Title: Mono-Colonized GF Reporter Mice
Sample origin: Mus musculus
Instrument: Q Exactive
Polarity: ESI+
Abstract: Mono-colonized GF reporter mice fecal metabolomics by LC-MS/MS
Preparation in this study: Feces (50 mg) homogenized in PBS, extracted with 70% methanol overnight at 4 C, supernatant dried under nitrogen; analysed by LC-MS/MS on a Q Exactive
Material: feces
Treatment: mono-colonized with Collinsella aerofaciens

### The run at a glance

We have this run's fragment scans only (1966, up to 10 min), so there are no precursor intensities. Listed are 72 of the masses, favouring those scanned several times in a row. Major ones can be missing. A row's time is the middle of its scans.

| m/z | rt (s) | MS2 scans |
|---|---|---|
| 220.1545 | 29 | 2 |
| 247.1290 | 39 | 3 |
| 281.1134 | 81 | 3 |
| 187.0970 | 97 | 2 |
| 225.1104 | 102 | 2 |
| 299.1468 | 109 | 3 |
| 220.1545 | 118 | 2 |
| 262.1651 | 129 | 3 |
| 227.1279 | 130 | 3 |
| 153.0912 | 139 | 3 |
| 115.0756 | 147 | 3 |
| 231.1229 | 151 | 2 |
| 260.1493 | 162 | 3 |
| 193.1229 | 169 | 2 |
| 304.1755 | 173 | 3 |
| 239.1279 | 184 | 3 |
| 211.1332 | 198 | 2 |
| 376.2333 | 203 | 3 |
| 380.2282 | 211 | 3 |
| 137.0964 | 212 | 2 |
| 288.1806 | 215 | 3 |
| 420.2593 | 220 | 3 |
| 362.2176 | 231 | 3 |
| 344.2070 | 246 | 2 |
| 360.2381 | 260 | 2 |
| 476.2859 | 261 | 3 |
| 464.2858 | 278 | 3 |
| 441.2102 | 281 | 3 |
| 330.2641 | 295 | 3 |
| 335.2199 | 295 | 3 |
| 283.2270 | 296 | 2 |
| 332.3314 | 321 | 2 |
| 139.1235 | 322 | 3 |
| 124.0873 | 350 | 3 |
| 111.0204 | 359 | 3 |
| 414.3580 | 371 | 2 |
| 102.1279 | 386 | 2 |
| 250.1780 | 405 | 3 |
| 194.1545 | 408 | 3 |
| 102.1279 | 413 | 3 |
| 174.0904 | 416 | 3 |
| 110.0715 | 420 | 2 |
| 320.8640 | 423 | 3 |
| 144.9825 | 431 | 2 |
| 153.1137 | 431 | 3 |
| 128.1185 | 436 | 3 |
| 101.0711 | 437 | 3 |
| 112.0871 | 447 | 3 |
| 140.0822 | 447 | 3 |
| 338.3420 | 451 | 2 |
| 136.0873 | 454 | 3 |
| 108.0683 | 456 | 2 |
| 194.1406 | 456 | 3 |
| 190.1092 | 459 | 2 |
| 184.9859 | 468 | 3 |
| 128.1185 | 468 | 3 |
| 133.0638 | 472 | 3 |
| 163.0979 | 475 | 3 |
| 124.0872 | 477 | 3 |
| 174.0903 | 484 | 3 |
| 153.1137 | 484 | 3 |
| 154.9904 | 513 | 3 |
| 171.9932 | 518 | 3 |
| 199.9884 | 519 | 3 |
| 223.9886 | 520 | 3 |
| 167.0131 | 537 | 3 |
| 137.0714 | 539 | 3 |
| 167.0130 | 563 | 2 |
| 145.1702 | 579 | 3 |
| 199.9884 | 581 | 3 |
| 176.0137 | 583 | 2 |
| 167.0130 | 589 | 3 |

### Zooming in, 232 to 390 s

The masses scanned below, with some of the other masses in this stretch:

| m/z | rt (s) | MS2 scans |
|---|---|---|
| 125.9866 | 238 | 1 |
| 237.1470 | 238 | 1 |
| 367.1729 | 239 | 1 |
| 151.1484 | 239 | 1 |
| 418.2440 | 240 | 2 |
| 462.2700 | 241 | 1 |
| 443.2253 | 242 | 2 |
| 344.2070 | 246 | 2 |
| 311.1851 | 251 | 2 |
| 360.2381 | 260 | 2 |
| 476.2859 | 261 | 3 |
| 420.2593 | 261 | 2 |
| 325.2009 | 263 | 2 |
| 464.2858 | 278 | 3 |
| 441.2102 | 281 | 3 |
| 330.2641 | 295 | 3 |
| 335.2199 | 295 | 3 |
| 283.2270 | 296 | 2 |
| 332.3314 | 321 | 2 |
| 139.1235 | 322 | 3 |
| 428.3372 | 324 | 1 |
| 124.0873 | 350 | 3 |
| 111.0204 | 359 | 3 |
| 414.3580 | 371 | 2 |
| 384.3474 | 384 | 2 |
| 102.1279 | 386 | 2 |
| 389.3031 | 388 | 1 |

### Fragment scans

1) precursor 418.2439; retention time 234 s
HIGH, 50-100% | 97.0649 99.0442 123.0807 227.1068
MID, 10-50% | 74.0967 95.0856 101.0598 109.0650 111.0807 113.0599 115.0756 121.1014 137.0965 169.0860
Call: Best ion formula, uncertain: C20H36NO8+. Estimated probability 0.77.
Fragment ions: m/z 227.1068 C15H15O2+ | m/z 169.0860 C9H13O3+ | m/z 115.0756 C6H11O2+ | m/z 113.0599 C6H9O2+ | m/z 111.0807 C7H11O+ | m/z 109.0650 C7H9O+ | m/z 101.0598 C5H9O2+ | m/z 99.0442 C5H7O2+ | m/z 97.0649 C6H9O+ | m/z 95.0856 C7H11+

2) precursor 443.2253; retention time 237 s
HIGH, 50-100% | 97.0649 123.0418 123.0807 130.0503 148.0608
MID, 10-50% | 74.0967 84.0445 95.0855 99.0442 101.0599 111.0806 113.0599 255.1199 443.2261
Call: Fragments with one fitting formula: 148.0608 C5H10NO4+, 130.0503 C5H8NO3+, 113.0599 C6H9O2+, 111.0806 C7H11O+, 101.0599 C5H9O2+, 99.0442 C5H7O2+, 97.0649 C6H9O+, 95.0855 C7H11+, 84.0445 C4H6NO+, 74.0967 C4H12N+. Commonly read as 84.0445 (glutamate or glutamine fragment), though other structures fit. Formula: undetermined. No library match.

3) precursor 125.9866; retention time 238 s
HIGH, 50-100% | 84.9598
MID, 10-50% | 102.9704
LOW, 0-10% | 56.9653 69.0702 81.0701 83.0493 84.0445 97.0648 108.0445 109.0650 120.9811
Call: Likely calcium adduct ion: CaC3H4NO2+. Estimated probability 0.65.

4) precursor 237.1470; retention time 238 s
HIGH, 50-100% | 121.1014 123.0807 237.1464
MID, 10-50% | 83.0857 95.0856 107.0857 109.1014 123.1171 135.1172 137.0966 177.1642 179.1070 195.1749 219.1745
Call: Ion C12H22NaO3+, likely [M+Na]+ of C12H22O3; structure open. Another ion of the same compound would help confirm this. Estimated probability 0.90.
Fragment ions: m/z 237.1464 C12H22NaO3+ (precursor) | m/z 135.1172 C10H15+ | m/z 123.1171 C9H15+ | m/z 109.1014 C8H13+ | m/z 107.0857 C8H11+ | m/z 95.0856 C7H11+ | m/z 83.0857 C6H11+

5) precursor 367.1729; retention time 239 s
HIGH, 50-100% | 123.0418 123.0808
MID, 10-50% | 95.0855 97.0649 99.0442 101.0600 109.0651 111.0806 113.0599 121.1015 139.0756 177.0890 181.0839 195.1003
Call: Best ion formula, uncertain: C17H28NaO7+. Estimated probability 0.72.
Fragment ions: m/z 195.1003 C9H16NaO3+ | m/z 181.0839 C8H14NaO3+ | m/z 177.0890 C9H14NaO2+ | m/z 139.0756 C8H11O2+ | m/z 123.0418 C5H8NaO2+ | m/z 113.0599 C6H9O2+ | m/z 111.0806 C7H11O+ | m/z 109.0651 C7H9O+ | m/z 101.0600 C5H9O2+ | m/z 99.0442 C5H7O2+ | m/z 97.0649 C6H9O+ | m/z 95.0855 C7H11+

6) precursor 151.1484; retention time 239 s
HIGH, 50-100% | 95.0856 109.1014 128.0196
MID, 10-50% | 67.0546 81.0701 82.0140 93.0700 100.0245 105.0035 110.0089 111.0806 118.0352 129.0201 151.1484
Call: Ion formula C11H19+; adduct and structure open.

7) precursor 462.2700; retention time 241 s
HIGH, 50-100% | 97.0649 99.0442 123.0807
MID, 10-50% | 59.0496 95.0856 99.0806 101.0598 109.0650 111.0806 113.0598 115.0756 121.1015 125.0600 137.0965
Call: Ranked ion formulas (unconfirmed): C22H40NO9+, score 0.84. If C22H40NO9+: assigned product ions: 125.0600 C7H9O2+, 115.0756 C6H11O2+, 113.0598 C6H9O2+, 111.0806 C7H11O+, 109.0650 C7H9O+, 101.0598 C5H9O2+, 99.0806 C6H11O+, 99.0442 C5H7O2+, 97.0649 C6H9O+, 95.0856 C7H11+, 59.0496 C3H7O+. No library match.

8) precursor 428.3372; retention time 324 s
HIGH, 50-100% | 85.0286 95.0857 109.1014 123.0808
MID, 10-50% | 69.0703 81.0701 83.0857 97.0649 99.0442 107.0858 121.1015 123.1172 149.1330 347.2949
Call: [M+H]+ of CAR 17:1;O, C24H45NO5 (rule-based lipid annotation). Only the carbons, unsaturation and extra oxygens of the chain are known.
Fragment ions: m/z 347.2949 C23H39O2+ | m/z 149.1330 C11H17+ | m/z 123.1172 C9H15+ | m/z 109.1014 C8H13+ | m/z 107.0858 C8H11+ | m/z 99.0442 C5H7O2+ | m/z 97.0649 C6H9O+ | m/z 95.0857 C7H11+ | m/z 85.0286 C4H5O2+ | m/z 83.0857 C6H11+ | m/z 81.0701 C6H9+ | m/z 69.0703 C5H9+

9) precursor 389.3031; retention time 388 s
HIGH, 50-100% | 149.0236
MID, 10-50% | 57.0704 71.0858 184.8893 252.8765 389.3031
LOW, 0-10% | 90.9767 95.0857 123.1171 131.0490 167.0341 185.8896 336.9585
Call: Ion formula C23H42NaO3+; adduct and structure open. Another ion of the same compound would help confirm this.

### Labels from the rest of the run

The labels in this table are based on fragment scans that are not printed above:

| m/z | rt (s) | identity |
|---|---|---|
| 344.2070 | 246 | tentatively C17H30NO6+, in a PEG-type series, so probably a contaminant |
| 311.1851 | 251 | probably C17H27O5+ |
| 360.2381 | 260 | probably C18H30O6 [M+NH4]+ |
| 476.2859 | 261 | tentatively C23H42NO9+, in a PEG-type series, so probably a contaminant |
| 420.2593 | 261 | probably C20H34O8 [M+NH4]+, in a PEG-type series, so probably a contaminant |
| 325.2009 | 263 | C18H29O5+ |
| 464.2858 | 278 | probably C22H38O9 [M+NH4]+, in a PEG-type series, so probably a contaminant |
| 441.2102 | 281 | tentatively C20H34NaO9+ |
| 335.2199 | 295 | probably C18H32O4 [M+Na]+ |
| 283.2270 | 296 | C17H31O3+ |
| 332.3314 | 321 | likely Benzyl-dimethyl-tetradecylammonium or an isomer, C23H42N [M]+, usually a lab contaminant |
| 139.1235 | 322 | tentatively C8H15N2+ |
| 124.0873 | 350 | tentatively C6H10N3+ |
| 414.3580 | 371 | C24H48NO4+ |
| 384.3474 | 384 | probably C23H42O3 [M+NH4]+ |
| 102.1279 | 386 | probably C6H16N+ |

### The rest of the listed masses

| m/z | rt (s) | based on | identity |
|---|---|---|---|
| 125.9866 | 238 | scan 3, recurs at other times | probably a calcium adduct ion (perhaps background, or a peak's tail) |
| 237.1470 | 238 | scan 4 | probably C12H22O3 [M+Na]+ |
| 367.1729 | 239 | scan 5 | tentatively C17H28NaO7+ |
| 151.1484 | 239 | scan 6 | probably C11H19+ |
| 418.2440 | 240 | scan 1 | tentatively C20H36NO8+ |
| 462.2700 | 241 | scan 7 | unknown |
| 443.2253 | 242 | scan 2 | unknown |
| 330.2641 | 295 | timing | probably [M+NH4]+ of the molecule that gives 335.2199 (C18H32O4) |
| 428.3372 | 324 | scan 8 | CAR 17:1;O, C24H45NO5 [M+H]+ |
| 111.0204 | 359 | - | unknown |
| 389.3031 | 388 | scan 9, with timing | probably [M+Na]+ of the molecule that gives 384.3474 (C23H42O3) |

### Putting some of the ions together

- At 295 s, 2 masses probably come from one molecule, C18H32O4: 335.2199 [M+Na]+ and 330.2641 [M+NH4]+.
- At 384 s, 2 masses probably come from one molecule, C23H42O3: 384.3474 [M+NH4]+ and 389.3031 [M+Na]+.